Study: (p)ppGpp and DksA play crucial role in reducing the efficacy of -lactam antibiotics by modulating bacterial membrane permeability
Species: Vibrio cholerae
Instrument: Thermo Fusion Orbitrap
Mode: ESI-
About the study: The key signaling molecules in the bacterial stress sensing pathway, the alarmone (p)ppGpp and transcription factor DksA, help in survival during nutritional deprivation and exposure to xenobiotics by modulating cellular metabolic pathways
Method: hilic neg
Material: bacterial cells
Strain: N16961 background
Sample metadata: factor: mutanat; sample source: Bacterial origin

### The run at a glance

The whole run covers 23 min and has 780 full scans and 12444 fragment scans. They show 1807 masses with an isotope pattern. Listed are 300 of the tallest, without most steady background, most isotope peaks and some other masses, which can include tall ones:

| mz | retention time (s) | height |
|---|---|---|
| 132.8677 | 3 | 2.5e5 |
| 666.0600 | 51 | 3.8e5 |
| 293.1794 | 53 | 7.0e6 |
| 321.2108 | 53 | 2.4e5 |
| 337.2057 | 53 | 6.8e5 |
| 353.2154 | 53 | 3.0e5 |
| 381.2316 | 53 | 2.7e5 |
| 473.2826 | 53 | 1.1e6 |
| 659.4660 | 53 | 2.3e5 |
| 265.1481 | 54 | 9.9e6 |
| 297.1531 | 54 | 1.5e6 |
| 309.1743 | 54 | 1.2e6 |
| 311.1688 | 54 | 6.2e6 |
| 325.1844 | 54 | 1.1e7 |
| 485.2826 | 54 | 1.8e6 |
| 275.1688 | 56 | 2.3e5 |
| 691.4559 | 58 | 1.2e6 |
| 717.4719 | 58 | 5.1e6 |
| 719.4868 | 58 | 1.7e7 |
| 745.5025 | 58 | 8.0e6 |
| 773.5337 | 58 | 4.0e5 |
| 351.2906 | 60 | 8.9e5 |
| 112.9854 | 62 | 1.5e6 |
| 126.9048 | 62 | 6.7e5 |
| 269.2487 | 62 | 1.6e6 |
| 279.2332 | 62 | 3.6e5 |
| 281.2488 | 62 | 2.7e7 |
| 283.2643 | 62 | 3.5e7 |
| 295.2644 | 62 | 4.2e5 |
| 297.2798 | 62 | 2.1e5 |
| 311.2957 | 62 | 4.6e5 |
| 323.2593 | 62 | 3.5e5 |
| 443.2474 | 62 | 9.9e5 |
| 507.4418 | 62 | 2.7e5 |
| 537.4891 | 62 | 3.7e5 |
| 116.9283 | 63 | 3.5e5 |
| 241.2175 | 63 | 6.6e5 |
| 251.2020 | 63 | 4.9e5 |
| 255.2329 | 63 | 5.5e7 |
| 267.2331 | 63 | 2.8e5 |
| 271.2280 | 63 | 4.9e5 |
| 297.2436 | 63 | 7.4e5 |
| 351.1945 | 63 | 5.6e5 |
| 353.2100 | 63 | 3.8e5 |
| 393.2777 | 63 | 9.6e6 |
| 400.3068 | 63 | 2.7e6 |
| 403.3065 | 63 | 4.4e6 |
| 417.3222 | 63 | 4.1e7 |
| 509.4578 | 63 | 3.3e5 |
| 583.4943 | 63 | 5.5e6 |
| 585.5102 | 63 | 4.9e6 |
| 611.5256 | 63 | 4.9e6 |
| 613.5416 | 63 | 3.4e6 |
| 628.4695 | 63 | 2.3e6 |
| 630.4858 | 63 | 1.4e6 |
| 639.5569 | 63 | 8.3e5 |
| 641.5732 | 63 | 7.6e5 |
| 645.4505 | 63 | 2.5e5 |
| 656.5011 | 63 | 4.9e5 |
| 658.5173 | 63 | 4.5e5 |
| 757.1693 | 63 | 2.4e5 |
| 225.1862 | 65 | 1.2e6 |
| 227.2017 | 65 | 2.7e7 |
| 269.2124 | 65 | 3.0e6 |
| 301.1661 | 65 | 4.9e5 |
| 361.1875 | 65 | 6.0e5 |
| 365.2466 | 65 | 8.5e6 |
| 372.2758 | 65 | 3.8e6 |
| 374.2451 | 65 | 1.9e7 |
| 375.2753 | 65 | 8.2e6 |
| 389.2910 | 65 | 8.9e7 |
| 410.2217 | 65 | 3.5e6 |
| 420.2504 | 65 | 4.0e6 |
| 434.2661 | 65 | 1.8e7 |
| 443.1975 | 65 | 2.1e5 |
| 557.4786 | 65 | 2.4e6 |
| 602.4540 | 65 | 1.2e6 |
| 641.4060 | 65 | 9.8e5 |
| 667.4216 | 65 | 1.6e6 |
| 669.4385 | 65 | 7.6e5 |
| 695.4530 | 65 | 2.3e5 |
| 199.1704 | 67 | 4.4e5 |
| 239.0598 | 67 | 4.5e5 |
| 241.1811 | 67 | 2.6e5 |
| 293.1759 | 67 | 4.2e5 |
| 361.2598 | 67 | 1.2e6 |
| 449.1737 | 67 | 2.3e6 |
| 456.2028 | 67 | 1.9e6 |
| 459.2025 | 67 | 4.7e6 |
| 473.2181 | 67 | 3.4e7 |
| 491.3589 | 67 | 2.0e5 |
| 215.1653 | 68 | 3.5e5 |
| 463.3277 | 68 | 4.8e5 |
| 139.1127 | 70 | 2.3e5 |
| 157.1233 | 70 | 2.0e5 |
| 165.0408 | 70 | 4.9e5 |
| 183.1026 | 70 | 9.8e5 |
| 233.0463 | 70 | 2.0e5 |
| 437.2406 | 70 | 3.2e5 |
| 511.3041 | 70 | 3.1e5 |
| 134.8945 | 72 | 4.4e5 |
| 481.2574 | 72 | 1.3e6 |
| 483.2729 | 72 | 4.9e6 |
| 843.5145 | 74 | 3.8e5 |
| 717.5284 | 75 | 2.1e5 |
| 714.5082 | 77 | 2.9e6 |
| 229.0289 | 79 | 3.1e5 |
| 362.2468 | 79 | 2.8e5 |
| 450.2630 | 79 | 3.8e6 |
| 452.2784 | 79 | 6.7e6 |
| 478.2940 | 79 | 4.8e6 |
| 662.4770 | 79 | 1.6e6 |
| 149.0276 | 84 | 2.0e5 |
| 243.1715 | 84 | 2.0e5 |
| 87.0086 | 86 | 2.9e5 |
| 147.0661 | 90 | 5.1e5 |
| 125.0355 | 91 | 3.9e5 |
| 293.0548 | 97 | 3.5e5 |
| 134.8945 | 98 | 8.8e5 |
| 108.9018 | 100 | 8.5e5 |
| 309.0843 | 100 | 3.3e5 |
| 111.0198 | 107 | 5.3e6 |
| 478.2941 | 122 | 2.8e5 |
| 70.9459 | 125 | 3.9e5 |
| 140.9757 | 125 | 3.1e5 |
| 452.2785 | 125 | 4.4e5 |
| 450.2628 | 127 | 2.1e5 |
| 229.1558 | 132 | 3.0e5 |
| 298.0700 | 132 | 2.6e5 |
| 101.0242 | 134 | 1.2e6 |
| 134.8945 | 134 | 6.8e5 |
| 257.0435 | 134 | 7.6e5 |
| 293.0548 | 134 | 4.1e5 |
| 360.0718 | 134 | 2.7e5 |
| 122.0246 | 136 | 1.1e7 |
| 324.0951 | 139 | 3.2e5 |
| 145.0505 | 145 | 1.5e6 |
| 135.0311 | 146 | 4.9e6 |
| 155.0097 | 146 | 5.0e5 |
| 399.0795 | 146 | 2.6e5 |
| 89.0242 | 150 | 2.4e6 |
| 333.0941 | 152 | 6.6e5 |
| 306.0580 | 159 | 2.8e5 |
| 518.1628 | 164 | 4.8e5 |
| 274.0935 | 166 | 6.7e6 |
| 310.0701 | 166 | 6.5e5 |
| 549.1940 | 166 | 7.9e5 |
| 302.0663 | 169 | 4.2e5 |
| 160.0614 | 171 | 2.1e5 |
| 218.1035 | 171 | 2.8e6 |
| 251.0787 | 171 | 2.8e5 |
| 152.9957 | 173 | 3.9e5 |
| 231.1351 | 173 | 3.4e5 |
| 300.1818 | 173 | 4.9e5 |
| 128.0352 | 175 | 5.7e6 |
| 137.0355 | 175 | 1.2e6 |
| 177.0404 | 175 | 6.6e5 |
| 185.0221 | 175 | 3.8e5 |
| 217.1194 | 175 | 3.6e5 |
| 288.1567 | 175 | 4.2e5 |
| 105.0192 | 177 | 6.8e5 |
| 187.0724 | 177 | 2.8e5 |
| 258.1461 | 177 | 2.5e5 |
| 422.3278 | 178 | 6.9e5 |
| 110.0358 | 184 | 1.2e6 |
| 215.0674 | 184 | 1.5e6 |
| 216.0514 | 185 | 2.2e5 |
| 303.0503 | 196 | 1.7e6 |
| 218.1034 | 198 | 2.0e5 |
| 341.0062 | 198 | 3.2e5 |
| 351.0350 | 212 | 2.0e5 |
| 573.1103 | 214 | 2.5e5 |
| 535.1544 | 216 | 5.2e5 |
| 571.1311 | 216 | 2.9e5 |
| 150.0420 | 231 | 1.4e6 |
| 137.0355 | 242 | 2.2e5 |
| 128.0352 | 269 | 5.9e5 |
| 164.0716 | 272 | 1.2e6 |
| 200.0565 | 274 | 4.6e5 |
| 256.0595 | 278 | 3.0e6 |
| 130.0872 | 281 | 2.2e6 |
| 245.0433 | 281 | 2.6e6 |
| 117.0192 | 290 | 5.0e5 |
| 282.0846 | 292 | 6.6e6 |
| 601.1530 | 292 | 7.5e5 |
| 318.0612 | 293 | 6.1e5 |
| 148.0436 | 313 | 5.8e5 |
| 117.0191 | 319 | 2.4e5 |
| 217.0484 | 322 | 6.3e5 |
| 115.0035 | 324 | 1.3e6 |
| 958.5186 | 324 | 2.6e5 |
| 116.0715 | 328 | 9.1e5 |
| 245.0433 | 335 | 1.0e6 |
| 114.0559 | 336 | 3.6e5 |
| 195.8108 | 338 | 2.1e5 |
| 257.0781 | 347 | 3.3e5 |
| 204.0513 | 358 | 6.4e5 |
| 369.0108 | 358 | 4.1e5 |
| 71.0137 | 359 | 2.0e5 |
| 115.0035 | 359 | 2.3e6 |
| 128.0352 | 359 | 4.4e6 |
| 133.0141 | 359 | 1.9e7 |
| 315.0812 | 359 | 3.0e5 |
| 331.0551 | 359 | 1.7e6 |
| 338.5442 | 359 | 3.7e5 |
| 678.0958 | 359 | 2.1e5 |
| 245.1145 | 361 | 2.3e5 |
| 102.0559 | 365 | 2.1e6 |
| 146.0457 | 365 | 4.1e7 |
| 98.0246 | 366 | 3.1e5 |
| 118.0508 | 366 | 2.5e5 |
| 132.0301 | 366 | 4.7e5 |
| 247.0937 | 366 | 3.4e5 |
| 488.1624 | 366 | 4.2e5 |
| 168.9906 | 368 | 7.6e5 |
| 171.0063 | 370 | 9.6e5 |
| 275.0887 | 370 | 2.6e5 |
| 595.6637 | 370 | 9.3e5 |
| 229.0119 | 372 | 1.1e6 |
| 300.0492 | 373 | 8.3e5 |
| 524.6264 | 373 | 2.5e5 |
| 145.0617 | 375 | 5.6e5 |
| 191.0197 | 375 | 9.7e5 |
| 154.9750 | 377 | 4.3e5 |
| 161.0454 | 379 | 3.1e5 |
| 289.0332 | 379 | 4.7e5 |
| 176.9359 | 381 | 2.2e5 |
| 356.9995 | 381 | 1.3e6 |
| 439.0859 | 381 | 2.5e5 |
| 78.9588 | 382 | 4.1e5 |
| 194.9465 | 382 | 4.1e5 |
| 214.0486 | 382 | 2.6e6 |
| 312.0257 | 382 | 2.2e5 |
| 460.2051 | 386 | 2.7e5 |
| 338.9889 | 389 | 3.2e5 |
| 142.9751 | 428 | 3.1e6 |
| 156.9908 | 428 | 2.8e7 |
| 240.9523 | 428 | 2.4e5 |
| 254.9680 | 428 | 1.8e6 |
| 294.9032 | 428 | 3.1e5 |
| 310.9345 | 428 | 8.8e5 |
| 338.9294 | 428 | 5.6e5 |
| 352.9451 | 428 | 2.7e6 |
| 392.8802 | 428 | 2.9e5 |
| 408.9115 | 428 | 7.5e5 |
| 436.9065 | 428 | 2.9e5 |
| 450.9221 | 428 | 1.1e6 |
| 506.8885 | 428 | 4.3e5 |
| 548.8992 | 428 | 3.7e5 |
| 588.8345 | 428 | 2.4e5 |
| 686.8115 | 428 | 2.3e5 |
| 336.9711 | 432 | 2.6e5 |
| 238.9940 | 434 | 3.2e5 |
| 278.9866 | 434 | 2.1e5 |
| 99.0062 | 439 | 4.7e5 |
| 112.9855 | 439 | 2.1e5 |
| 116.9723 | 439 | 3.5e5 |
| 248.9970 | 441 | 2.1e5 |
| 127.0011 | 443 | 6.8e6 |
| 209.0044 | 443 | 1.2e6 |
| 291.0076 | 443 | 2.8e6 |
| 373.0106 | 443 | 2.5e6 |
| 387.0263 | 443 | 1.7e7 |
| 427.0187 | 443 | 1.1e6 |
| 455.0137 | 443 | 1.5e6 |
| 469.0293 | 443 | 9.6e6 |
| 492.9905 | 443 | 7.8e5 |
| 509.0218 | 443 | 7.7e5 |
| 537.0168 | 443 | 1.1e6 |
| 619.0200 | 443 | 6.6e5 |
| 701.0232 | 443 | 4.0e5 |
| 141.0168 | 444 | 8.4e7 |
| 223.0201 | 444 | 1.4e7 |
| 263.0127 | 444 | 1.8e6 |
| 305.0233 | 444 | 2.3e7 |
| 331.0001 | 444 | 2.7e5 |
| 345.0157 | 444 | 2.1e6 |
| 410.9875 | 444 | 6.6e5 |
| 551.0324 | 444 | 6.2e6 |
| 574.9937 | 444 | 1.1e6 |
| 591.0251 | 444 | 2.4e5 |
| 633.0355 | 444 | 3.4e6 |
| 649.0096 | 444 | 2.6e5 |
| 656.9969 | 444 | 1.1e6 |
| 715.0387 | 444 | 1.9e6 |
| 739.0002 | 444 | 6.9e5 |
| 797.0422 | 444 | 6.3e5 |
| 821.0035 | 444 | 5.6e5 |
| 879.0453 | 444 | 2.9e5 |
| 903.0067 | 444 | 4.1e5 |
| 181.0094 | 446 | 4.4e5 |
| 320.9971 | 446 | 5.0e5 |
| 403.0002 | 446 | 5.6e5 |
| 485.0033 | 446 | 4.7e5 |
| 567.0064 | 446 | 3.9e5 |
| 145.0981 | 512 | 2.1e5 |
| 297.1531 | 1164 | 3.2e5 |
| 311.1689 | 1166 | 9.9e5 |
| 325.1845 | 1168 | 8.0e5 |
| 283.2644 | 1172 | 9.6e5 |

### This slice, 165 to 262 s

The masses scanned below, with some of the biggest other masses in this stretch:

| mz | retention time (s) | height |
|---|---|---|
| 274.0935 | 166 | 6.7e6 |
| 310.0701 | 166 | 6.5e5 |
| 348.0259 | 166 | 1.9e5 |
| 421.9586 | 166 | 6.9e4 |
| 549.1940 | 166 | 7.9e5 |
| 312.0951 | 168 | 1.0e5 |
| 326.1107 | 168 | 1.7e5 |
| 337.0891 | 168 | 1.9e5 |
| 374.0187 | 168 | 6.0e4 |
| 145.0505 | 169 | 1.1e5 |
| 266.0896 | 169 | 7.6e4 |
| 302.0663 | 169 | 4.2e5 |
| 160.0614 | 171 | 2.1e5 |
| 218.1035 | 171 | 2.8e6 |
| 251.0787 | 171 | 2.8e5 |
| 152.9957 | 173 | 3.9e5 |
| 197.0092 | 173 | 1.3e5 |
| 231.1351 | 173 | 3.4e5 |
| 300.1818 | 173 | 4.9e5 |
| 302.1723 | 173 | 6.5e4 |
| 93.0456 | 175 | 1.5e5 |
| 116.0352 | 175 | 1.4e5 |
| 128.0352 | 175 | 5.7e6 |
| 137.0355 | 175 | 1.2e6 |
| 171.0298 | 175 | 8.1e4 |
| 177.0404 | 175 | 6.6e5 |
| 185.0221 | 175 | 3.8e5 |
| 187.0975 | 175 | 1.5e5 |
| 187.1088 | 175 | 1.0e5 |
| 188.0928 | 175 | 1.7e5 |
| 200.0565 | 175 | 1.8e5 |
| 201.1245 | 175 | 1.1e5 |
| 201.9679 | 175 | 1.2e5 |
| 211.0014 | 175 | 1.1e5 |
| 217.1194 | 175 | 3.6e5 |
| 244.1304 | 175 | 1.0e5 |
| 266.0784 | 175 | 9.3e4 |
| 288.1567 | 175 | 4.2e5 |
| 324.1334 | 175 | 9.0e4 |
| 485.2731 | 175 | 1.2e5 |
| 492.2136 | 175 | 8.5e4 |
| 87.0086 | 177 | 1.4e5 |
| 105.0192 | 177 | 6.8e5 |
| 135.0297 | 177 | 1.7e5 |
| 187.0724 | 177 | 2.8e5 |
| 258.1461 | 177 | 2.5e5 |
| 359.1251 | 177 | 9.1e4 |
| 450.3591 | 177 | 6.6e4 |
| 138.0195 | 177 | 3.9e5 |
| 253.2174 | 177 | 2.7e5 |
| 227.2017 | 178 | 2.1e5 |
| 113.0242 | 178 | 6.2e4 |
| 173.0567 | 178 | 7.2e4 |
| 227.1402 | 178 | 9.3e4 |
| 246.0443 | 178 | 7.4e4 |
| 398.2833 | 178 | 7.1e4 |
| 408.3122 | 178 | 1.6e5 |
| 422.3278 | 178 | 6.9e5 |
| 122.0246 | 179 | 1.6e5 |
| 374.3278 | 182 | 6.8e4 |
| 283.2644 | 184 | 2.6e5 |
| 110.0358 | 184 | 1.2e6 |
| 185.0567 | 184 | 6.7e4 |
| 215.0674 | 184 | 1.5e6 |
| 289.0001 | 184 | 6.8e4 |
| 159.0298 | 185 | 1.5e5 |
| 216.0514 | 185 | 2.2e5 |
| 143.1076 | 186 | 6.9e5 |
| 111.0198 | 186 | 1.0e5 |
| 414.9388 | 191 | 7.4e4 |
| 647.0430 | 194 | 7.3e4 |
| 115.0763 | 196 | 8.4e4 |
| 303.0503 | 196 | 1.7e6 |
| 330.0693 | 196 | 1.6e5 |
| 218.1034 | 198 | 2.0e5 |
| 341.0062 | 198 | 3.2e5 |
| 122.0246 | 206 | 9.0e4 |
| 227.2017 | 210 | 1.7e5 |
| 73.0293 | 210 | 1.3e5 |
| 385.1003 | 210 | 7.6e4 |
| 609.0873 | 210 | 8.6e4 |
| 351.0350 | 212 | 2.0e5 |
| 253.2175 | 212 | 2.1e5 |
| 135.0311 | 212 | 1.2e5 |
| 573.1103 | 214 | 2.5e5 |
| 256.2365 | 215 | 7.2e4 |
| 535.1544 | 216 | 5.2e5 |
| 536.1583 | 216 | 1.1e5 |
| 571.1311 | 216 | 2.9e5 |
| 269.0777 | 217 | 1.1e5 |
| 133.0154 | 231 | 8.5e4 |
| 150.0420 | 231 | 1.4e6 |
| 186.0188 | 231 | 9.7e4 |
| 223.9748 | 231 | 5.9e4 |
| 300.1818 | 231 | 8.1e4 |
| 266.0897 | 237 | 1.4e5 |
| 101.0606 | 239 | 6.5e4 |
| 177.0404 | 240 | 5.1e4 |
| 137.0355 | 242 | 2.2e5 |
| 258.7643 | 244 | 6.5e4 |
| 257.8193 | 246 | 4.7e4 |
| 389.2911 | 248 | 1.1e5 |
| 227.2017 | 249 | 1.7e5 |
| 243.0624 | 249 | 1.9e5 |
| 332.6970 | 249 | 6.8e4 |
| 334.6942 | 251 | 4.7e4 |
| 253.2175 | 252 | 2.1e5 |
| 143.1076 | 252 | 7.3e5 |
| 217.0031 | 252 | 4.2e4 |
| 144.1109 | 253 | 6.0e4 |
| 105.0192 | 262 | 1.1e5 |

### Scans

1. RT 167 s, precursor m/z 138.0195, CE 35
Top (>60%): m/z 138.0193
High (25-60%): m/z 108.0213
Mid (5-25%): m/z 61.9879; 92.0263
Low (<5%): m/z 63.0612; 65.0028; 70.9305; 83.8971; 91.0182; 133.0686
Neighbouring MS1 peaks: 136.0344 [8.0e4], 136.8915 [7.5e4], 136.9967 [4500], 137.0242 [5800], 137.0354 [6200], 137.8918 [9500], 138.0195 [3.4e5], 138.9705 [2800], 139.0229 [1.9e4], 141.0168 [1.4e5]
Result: Likely formula C6H5NO3 ([M-H]-, ion C6H4NO3-).

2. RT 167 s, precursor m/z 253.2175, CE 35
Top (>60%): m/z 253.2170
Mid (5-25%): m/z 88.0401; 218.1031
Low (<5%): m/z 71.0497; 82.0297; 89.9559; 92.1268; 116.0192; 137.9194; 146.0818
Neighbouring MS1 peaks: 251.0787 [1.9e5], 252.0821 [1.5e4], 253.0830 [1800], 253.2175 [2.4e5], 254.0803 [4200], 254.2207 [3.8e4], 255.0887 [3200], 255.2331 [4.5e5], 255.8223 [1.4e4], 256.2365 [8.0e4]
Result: Ion formula C16H29O2-; adduct and structure open.

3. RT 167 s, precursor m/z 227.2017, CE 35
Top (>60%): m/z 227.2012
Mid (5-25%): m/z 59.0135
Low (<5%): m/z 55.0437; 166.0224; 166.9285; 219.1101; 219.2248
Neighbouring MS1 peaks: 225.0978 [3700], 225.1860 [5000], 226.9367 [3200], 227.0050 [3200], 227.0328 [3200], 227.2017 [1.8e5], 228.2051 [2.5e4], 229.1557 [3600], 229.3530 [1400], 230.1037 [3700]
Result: Ion formula C14H27O2-; adduct and structure open.

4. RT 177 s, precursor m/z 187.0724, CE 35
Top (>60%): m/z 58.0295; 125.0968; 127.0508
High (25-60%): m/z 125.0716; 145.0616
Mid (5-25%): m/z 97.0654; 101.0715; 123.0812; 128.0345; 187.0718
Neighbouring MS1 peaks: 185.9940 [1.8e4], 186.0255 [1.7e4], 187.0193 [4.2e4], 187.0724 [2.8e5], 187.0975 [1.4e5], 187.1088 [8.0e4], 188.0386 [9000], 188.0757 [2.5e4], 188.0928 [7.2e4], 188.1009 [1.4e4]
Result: Ion formula C7H11N2O4-; adduct and structure open.
Fragment ions: 58.0295: C2H4NO-; 97.0654: C6H9O- (CH2N2O3 lost); 101.0715: C4H9N2O- (C3H2O3 lost); 125.0716: C6H9N2O- (CH2O3 lost); 127.0508: C5H7N2O2- (C2H4O2 lost); 128.0345: C5H6NO3- (C2H5NO lost); 145.0616: C5H9N2O3- (C2H2O lost); 187.0718: C7H11N2O4- precursor

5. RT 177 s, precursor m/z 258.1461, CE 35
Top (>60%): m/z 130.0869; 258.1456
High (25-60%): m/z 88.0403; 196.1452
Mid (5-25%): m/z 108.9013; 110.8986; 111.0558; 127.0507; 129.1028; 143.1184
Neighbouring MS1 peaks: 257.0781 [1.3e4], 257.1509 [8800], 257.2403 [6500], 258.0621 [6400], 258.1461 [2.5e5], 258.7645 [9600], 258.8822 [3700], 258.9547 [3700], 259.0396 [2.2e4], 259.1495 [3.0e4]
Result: Likely formula C11H21N3O4 ([M-H]-, ion C11H20N3O4-).
Fragment ions: 88.0403: C3H6NO2-; 111.0558: C5H7N2O-; 127.0507: C5H7N2O2-; 129.1028: C6H13N2O-; 130.0869: C6H12NO2-; 143.1184: C7H15N2O-; 196.1452: C10H18N3O- (CH2O3 lost); 258.1456: C11H20N3O4- precursor

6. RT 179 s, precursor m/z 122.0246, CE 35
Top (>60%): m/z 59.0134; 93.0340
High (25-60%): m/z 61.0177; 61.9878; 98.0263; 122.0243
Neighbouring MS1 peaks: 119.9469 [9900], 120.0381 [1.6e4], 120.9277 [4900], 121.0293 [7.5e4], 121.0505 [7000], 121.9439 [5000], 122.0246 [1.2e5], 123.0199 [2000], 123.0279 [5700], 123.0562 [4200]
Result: Best ion formula, uncertain: C6H4NO2-. A better scan would help confirm this.

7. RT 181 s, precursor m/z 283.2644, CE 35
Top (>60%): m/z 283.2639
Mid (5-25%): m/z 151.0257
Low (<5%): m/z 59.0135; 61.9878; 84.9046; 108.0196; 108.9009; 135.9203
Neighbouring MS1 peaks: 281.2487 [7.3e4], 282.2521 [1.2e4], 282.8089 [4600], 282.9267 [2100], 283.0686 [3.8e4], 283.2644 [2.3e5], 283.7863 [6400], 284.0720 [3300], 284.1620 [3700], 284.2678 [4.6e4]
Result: Best ion formula, uncertain: C18H35O2-.

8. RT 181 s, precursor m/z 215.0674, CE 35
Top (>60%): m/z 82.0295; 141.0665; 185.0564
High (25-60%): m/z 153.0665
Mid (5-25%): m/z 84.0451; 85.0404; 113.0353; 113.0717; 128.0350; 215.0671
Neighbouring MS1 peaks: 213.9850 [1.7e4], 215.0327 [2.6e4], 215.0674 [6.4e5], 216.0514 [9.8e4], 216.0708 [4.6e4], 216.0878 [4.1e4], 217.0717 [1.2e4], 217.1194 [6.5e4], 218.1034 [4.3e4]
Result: Ion formula C8H11N2O5-; adduct and structure open.
Fragment ions: 82.0295: C4H4NO-; 84.0451: C4H6NO-; 85.0404: C3H5N2O-; 113.0353: C4H5N2O2-; 113.0717: C5H9N2O-; 128.0350: C5H6NO3- (C3H5NO2 lost); 141.0665: C6H9N2O2- (C2H2O3 lost); 153.0665: C7H9N2O2- (CH2O3 lost); 185.0564: C7H9N2O4- (CH2O lost); 215.0671: C8H11N2O5- precursor

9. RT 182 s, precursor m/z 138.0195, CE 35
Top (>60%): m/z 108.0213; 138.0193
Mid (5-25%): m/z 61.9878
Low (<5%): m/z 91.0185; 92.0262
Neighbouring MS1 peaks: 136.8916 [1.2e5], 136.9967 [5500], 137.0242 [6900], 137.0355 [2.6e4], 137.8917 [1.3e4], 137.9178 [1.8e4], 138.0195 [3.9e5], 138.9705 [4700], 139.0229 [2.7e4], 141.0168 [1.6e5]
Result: Ion formula C6H4NO3-; adduct and structure open.

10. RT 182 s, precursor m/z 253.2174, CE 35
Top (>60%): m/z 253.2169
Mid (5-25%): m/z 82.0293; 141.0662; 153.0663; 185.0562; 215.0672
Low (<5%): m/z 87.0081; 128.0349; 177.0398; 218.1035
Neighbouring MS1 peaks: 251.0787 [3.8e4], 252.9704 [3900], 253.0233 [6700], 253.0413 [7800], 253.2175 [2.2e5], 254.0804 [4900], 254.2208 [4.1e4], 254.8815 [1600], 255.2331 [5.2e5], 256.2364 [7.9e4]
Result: Best ion formula, uncertain: C16H29O2-. A better scan would help confirm this.

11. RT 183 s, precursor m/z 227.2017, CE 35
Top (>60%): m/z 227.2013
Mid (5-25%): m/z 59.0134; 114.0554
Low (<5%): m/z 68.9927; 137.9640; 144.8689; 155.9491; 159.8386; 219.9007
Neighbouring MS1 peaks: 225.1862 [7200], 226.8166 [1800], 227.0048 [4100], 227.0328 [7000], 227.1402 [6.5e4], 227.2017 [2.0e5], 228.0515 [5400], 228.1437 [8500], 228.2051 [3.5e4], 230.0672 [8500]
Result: Ion formula C14H27O2-; adduct and structure open.

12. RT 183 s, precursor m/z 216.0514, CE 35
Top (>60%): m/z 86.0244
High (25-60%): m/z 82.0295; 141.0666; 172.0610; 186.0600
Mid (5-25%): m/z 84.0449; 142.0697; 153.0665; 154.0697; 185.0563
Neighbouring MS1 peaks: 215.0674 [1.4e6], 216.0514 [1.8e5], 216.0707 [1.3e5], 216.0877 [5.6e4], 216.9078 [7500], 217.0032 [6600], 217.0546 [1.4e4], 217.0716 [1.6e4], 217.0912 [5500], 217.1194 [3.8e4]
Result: Likely formula C8H11NO6 ([M-H]-, ion C8H10NO6-). Class: Carboxylic acids and derivatives.
Possible structures for C8H11NO6 [M-H]- (probability): 2-(2-oxopropanoylamino)pentanedioic acid, CC(=O)C(=O)NC(CCC(=O)O)C(=O)O, p=14%; O=C(O)CCCNC(=O)C(=O)CC(=O)O (in silico), p=4%; other, p=82%
Fragment ions: 82.0295: C4H4NO-; 84.0449: C4H6NO-; 86.0244: C3H4NO2-; 172.0610: C7H10NO4- (CO2 lost)

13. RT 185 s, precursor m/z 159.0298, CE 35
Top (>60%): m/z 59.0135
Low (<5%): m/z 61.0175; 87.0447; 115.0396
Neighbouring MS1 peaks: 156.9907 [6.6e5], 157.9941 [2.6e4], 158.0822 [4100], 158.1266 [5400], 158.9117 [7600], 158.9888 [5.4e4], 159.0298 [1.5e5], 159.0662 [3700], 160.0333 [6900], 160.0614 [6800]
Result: Ion formula C6H7O5-; adduct and structure open.
Fragment ions: 59.0135: C2H3O2-; 115.0396: C5H7O3- (CO2 lost)

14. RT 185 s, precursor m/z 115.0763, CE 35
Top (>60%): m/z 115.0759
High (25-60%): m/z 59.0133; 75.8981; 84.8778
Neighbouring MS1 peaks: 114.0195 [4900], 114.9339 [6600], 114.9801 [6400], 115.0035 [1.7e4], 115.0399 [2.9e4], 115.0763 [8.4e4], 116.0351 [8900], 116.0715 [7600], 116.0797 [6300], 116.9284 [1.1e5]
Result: Best ion formula, uncertain: C6H11O2-.

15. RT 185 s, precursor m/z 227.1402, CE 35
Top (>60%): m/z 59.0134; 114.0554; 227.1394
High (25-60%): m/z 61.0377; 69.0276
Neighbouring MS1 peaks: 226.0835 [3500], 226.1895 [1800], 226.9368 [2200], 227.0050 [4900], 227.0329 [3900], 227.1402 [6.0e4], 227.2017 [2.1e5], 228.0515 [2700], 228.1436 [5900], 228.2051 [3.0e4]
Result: Likely formula C11H20N2O3 ([M-H]-, ion C11H19N2O3-). The spectrum may be mixed.
Possible structures for C11H20N2O3 [M-H]- (probability): Leucylproline, CC(C)CC(N)C(=O)N1CCCC1C(=O)O, p=9%; CC1(O)CC2(C)N(O)C3CCCCC3N2O1, p=6%; H-Ile-Pro-OH, CCC(C)C(N)C(=O)N1CCCC1C(=O)O, p=5%; other, p=80%
Fragment ions: 59.0134: C2H3O2-; 114.0554: C5H8NO2-; 227.1394: C11H19N2O3- precursor

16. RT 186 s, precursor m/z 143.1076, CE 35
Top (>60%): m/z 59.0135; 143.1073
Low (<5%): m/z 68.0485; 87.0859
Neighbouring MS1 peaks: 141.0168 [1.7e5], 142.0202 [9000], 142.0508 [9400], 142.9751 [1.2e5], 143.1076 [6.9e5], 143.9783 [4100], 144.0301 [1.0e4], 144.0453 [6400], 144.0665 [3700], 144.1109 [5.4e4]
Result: Likely formula C8H16O2 ([M-H]-, ion C8H15O2-).
Possible structures for C8H16O2 [M-H]- (probability): Hexyl acetate, CCCCCCOC(C)=O, p=25%; other, p=75%
Fragment ions: 59.0135: C2H3O2- (C6H12 lost); 143.1073: C8H15O2- precursor

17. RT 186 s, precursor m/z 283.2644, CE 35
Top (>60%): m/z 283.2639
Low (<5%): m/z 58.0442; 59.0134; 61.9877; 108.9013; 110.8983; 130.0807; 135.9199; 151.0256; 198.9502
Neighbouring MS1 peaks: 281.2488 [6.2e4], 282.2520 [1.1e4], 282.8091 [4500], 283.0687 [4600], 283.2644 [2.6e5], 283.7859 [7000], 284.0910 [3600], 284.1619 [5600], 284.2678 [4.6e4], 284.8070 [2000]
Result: Best ion formula, uncertain: C18H35O2-.

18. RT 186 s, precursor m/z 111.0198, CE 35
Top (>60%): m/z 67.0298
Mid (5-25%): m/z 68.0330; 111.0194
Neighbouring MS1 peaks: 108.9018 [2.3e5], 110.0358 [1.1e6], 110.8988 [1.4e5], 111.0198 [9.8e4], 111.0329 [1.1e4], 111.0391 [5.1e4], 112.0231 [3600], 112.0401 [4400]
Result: Ion formula C4H3N2O2-; adduct and structure open. A better scan would help confirm this. The spectrum may be mixed.
Fragment ions: 67.0298: C3H3N2- (CO2 lost); 111.0194: C4H3N2O2- precursor

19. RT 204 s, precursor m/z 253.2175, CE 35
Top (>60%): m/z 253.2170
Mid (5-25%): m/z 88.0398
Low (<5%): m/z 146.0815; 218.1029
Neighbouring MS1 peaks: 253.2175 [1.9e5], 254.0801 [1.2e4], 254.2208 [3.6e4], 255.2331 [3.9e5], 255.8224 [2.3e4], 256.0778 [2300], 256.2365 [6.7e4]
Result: Best ion formula, uncertain: C16H29O2-. A better scan would help confirm this.

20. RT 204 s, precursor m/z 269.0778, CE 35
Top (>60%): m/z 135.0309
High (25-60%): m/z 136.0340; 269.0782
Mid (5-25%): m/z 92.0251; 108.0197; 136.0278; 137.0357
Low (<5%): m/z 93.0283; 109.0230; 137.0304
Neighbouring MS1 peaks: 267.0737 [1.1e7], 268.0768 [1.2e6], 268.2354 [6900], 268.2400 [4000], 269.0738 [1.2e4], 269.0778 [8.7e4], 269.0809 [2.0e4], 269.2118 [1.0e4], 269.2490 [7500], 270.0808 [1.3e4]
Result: Formula: undetermined. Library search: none.

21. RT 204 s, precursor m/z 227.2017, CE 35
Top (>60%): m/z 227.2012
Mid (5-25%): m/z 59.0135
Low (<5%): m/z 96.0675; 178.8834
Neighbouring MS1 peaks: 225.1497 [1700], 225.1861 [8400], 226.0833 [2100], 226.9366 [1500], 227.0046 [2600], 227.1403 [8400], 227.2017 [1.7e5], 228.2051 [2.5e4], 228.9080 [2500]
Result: Likely formula C14H28O2 ([M-H]-, ion C14H27O2-).
Possible structures for C14H28O2 [M-H]- (probability): Dodecyl acetate, CCCCCCCCCCCCOC(C)=O, p=25%; dodecan-6-yl acetate, CCCCCCC(CCCCC)OC(C)=O, p=3%; other, p=72%
Fragment ions: 59.0135: C2H3O2-; 227.2012: C14H27O2- precursor

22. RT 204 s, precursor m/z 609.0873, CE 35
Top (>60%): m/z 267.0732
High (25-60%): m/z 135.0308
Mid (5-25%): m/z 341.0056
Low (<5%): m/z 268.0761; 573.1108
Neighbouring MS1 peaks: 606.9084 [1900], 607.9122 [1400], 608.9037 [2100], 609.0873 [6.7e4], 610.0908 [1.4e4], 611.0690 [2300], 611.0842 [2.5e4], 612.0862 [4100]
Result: Formula: undetermined. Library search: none.

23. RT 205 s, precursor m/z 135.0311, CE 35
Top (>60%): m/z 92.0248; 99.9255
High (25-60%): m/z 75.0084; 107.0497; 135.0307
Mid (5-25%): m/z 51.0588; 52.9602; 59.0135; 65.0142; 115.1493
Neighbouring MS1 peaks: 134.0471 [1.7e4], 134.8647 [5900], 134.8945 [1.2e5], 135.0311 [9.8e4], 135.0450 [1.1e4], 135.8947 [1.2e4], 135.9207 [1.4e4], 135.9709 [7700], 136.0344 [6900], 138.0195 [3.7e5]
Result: Best ion formula, uncertain: C5H3N4O-. A better scan would help confirm this. The spectrum may be mixed.

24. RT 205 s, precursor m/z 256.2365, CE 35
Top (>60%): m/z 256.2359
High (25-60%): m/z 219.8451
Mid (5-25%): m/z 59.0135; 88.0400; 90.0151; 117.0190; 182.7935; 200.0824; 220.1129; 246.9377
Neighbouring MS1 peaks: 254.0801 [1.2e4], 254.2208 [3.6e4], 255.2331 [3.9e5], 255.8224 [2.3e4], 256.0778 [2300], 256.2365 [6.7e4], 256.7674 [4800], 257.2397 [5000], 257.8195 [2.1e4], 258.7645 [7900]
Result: Ion formula C16H31O2-; adduct and structure open. The selected precursor is its M+1 isotope peak.

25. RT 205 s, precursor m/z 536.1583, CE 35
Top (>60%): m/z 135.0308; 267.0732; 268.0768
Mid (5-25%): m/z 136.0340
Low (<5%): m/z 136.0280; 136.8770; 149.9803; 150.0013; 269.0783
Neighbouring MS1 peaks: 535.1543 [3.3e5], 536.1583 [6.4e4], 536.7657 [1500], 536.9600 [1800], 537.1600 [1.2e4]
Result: Ion formula C20H23N8O10-; adduct and structure open. The selected precursor is its M+1 isotope peak.

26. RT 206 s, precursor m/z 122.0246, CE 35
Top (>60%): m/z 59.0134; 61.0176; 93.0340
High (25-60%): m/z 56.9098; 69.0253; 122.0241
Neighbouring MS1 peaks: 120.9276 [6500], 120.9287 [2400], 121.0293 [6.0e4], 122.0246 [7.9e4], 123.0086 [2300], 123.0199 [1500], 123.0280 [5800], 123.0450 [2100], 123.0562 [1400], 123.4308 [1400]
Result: Best ion formula, uncertain: C6H4NO2-. A better scan would help confirm this.

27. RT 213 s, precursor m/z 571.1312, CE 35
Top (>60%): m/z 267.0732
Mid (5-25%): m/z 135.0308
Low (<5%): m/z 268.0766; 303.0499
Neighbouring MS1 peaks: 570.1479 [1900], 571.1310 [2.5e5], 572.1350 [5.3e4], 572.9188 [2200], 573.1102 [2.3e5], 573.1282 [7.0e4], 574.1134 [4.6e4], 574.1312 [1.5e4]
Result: Ion formula C20H24ClN8O10-; adduct and structure open. This ion alone may not settle the call.
Fragment ions: 135.0308: C5H3N4O-

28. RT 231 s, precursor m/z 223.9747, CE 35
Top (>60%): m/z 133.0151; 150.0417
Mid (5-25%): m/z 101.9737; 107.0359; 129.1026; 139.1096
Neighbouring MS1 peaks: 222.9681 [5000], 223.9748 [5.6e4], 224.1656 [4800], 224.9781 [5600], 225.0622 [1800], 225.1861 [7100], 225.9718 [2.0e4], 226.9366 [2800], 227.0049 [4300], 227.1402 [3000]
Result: Formula: undetermined. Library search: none.

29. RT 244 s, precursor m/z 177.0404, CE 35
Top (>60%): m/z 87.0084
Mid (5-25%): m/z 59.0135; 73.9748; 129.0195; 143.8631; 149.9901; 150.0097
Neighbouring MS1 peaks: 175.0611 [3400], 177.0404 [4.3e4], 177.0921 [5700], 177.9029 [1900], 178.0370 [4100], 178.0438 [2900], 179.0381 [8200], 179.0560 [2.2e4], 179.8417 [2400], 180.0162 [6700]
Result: Likely formula C6H10O6 ([M-H]-, ion C6H9O6-).
Possible structures for C6H10O6 [M-H]- (probability): Glucosone, O=CC(=O)C(O)C(O)C(O)CO, p=19%; 2-keto-3-deoxy-d-gluconic acid, O=C(O)C(=O)CC(O)C(O)CO, p=6%; 2,4-dihydroxy-5-(hydroxymethyl)oxolane-2-carboxylic acid, O=C(O)C1(O)CC(O)C(CO)O1, p=6%; 2-hydroxy-2-[(1R,2R)-1,2,3-trihydroxypropyl]propanedial, O=CC(O)(C=O)C(O)C(O)CO, p=6%; 2,3,4-trihydroxy-5-(hydroxymethyl)oxolane-2-carbaldehyde, O=CC1(O)OC(CO)C(O)C1O, p=5%; other, p=58%
Fragment ions: 59.0135: C2H3O2-; 87.0084: C3H3O3- (C3H6O3 lost); 129.0195: C5H5O4- (CH4O2 lost)

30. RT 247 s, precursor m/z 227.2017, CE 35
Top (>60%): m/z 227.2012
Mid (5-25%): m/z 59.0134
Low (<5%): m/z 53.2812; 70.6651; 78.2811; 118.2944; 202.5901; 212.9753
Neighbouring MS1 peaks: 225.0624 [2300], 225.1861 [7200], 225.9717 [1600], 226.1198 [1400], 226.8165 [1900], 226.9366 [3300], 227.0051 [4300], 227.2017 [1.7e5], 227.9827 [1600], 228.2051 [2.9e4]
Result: Ion formula C14H27O2-; adduct and structure open. A better scan would help confirm this.

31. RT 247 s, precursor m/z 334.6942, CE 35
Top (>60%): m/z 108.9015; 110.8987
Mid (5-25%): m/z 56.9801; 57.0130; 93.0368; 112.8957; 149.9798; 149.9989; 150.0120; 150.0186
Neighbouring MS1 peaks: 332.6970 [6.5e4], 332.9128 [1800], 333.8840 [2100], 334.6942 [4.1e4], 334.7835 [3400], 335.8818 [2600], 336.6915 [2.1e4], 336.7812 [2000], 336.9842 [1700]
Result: Reads as inorganic or metal-containing ion.

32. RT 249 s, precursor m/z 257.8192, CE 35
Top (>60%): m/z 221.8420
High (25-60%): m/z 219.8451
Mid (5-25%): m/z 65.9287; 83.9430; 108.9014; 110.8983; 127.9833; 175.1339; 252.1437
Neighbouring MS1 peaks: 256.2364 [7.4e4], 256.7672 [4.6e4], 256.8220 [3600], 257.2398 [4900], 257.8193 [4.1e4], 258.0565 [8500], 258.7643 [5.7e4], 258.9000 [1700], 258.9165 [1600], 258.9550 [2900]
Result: Reads as inorganic or metal-containing ion.

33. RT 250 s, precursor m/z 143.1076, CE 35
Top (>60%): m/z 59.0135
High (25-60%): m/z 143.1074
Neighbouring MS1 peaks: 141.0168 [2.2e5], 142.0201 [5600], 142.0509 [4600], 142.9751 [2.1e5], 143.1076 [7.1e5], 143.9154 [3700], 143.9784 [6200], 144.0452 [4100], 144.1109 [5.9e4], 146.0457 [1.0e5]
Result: Likely formula C8H16O2 ([M-H]-, ion C8H15O2-). A better scan would help confirm this.
Possible structures for C8H16O2 [M-H]- (probability): Hexyl acetate, CCCCCCOC(C)=O, p=22%; other, p=78%
Fragment ions: 59.0135: C2H3O2- (C6H12 lost); 143.1074: C8H15O2- precursor

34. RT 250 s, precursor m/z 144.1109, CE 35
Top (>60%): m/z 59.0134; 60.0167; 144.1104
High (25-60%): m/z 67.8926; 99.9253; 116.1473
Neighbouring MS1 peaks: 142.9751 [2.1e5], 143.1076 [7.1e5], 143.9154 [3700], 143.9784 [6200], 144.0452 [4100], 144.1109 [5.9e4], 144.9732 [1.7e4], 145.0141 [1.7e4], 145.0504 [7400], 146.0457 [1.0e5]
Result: Best ion formula, uncertain: C8H15O2-. The selected precursor is its M+1 isotope peak.

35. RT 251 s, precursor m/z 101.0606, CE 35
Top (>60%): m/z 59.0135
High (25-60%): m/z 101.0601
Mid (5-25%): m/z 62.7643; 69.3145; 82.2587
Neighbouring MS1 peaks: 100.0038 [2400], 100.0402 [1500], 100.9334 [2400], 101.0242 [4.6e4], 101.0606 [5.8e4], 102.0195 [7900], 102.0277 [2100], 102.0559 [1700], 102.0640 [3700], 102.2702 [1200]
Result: Ion formula C5H9O2-; adduct and structure open. A better scan would help confirm this.
Fragment ions: 59.0135: C2H3O2- (C3H6 lost); 101.0601: C5H9O2- precursor

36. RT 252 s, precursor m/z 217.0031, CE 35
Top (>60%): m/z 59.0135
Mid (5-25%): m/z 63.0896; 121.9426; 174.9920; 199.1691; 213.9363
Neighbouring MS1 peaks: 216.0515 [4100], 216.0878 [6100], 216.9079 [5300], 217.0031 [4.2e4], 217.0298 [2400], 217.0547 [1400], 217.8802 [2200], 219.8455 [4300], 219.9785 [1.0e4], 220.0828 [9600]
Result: Mass differences fit C2H2O to 174.9920. Candidate ion formulas, none certain: C4H11O6P2- 0.12. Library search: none.

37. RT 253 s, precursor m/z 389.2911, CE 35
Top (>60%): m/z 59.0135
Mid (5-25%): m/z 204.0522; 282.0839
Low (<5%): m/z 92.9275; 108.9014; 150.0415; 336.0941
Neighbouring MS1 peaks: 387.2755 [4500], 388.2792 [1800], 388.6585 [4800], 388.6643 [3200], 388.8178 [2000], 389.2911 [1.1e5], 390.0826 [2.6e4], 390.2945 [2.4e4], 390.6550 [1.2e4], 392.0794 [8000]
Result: Best ion formula, uncertain: C21H41O6-.
Fragment ions: 59.0135: C2H3O2-

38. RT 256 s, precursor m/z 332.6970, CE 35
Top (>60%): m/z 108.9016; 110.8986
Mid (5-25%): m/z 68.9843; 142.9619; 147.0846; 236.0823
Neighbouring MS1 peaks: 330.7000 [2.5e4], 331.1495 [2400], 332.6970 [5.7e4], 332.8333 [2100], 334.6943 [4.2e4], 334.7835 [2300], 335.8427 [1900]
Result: Reads as inorganic or metal-containing ion.

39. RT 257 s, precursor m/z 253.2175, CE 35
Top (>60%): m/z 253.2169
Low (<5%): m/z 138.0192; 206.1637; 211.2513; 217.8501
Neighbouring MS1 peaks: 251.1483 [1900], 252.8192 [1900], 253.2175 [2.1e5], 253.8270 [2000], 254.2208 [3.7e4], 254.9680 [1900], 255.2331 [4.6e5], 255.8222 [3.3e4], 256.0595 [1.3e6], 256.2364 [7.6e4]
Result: Best ion formula, uncertain: C16H29O2-.

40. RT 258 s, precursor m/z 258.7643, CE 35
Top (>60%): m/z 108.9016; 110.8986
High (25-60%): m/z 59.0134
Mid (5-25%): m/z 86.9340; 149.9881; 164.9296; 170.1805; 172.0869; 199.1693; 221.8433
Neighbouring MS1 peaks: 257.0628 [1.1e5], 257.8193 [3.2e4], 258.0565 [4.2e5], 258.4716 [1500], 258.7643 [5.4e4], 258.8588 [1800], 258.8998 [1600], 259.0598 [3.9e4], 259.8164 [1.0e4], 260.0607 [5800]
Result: Reads as inorganic or metal-containing ion. The spectrum may be mixed.

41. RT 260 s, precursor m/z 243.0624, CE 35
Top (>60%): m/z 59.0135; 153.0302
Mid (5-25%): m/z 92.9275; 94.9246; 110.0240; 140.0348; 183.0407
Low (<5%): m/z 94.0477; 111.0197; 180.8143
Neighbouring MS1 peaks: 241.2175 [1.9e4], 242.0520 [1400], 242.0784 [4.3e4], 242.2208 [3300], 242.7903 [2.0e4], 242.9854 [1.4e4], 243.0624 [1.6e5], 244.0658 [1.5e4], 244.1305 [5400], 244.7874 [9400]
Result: Tentatively Pseudouridine, O=c1[nH]cc(C2OC(CO)C(O)C2O)c(=O)[nH]1 (C9H12N2O6, [M-H]-).
Possible structures for C9H12N2O6 [M-H]- (probability): Pseudouridine, O=c1[nH]cc(C2OC(CO)C(O)C2O)c(=O)[nH]1, p=60%; O=c1cc(C2OC(CO)C(O)C2O)[nH]c(=O)[nH]1, p=4%; other, p=36%
Fragment ions: 59.0135: C2H3O2-; 110.0240: C5H4NO2-; 140.0348: C6H6NO3-; 153.0302: C6H5N2O3- (C3H6O3 lost); 183.0407: C7H7N2O4- (C2H4O2 lost)

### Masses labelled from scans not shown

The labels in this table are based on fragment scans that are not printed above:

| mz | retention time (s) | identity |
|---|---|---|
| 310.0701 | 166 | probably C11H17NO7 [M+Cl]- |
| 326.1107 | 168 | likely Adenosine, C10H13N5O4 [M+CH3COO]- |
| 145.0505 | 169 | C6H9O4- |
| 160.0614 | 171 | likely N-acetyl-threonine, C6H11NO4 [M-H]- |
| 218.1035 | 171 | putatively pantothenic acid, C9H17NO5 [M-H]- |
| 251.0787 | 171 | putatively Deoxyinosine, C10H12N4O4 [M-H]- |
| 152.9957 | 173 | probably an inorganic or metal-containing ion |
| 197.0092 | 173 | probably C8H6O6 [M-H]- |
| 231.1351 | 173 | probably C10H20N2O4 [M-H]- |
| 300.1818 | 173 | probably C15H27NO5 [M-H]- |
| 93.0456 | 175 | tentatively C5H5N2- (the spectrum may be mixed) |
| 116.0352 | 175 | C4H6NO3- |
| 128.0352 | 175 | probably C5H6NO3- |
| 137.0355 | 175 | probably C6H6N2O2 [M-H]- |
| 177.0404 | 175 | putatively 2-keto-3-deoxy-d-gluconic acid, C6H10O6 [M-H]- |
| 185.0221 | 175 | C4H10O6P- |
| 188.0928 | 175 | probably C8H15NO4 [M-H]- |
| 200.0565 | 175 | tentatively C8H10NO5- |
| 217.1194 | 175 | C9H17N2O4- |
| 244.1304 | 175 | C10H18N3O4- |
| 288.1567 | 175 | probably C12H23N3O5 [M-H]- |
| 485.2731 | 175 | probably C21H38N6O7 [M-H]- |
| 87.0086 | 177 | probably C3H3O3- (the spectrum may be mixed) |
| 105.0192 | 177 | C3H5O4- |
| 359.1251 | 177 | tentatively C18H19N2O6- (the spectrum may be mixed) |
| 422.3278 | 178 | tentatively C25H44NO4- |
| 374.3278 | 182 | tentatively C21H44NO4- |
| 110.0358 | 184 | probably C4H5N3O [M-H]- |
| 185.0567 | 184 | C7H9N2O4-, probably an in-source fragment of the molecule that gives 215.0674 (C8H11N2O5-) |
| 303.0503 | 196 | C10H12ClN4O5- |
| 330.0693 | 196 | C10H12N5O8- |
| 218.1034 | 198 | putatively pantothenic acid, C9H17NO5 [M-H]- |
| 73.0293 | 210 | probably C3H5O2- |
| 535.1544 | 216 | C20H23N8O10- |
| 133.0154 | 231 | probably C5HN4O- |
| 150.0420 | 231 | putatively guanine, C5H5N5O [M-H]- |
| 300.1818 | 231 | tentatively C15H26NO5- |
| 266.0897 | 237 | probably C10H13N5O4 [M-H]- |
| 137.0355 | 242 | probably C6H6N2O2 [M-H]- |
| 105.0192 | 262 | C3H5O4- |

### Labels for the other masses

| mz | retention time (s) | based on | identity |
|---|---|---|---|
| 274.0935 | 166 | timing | probably [M-H]- of the molecule that gives 310.0701 (C11H17NO7) |
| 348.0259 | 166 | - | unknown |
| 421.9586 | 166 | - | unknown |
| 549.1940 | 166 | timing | probably [2M-H]- of the molecule that gives 310.0701 (C11H17NO7) |
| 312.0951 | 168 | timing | probably [M+HCOO]- of the molecule that gives 326.1107 (likely Adenosine) |
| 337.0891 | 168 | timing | probably [M+NO3]- of the molecule that gives 310.0701 (C11H17NO7) |
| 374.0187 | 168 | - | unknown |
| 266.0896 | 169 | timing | probably [M-H]- of the molecule that gives 326.1107 (likely Adenosine) |
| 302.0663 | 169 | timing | probably [M+Cl]- of the molecule that gives 326.1107 (likely Adenosine) |
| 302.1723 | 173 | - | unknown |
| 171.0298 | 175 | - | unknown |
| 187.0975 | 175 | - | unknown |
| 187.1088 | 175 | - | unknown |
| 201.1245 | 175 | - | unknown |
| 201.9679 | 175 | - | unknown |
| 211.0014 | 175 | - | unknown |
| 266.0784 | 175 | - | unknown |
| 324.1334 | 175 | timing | probably [M+Cl]- of the molecule that gives 288.1567 (C12H23N3O5) |
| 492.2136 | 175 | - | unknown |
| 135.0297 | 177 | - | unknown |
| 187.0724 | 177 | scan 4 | C7H11N2O4- |
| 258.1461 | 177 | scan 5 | probably C11H21N3O4 [M-H]- |
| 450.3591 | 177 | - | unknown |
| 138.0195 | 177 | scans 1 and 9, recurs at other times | probably C6H5NO3 [M-H]- (perhaps background, or a peak's tail) |
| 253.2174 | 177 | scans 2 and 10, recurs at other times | probably C16H29O2- (perhaps background, or a peak's tail) |
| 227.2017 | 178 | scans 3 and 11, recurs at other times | probably C14H27O2- (perhaps background, or a peak's tail) |
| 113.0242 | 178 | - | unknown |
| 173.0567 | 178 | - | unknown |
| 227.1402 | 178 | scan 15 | probably C11H20N2O3 [M-H]- (the spectrum may be mixed) |
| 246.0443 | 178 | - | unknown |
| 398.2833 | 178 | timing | probably [M+Cl]- of the molecule that gives 422.3278 (tentatively C23H41NO2) |
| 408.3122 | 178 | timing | probably [M+HCOO]- of the molecule that gives 422.3278 (tentatively C23H41NO2) |
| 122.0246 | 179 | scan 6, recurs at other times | tentatively C6H4NO2- (perhaps background, or a peak's tail) |
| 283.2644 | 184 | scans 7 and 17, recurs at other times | tentatively C18H35O2- (perhaps background, or a peak's tail) |
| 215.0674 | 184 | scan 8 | C8H11N2O5- |
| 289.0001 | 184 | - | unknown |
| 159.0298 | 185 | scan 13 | C6H7O5- |
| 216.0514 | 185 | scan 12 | probably C8H11NO6 [M-H]- |
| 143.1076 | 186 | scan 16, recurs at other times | probably C8H16O2 [M-H]- (perhaps background, or a peak's tail) |
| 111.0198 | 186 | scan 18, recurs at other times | probably C4H3N2O2- (the spectrum may be mixed) (perhaps background, or a peak's tail) |
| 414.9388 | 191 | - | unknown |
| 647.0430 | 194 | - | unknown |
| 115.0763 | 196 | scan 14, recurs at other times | tentatively C6H11O2- (perhaps background, or a peak's tail) |
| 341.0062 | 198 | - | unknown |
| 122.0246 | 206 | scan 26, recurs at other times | tentatively C6H4NO2- (perhaps background, or a peak's tail) |
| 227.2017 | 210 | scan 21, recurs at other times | probably C14H28O2 [M-H]- (perhaps background, or a peak's tail) |
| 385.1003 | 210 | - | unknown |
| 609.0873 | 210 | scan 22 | unknown |
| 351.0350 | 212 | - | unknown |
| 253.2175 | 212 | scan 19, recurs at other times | tentatively C16H29O2- (perhaps background, or a peak's tail) |
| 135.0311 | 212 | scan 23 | tentatively C5H3N4O- (the spectrum may be mixed) |
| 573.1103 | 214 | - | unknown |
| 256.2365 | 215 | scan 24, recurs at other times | perhaps an isotope peak of C16H31O2- (perhaps background, or a peak's tail) |
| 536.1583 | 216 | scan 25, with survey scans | probably an isotope peak of 535.1544 |
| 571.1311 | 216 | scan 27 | probably C20H24ClN8O10- |
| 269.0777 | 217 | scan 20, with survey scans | probably an isotope peak of 267.0737 |
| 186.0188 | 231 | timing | probably [M+Cl]- of the molecule that gives 150.0420 (putatively guanine) |
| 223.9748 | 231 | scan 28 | unknown |
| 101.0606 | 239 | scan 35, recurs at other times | probably C5H9O2- (perhaps background, or a peak's tail) |
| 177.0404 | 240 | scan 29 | probably C6H10O6 [M-H]- |
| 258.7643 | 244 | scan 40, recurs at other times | probably an inorganic or metal-containing ion (perhaps background, or a peak's tail) |
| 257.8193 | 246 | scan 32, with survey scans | probably an isotope peak of 255.8222 |
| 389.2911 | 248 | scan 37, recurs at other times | tentatively C21H41O6- (perhaps background, or a peak's tail) |
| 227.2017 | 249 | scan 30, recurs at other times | probably C14H27O2- (perhaps background, or a peak's tail) |
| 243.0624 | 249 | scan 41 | tentatively Pseudouridine, C9H12N2O6 [M-H]- |
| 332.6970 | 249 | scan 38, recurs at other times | probably an inorganic or metal-containing ion (perhaps background, or a peak's tail) |
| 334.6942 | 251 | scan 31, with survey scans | probably an isotope peak of 332.6970 |
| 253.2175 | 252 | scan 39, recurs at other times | tentatively C16H29O2- (perhaps background, or a peak's tail) |
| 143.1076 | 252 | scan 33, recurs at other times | probably C8H16O2 [M-H]- (perhaps background, or a peak's tail) |
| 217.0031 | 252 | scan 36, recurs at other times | unknown (perhaps background, or a peak's tail) |
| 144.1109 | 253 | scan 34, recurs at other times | perhaps an isotope peak of C8H15O2- (perhaps background, or a peak's tail) |

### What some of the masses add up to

- At 166 s, 4 masses probably come from one molecule, C11H17NO7: 310.0701 [M+Cl]-, 274.0935 [M-H]-, 337.0891 [M+NO3]- and 549.1940 [2M-H]-.
- At 168 s, 4 masses probably come from one molecule, likely Adenosine (C10H13N5O4): 326.1107 [M+CH3COO]-, 266.0896 [M-H]-, 312.0951 [M+HCOO]- and 302.0663 [M+Cl]-.
- At 175 s, 2 masses probably come from one molecule, C12H23N3O5: 288.1567 [M-H]- and 324.1334 [M+Cl]-.
- At 178 s, 3 masses probably come from one molecule, C23H41NO2: 422.3278 [M+CH3COO]-, 408.3122 [M+HCOO]- and 398.2833 [M+Cl]-.
- At 231 s, 2 masses probably come from one molecule, putatively guanine (C5H5N5O): 150.0420 [M-H]- and 186.0188 [M+Cl]-.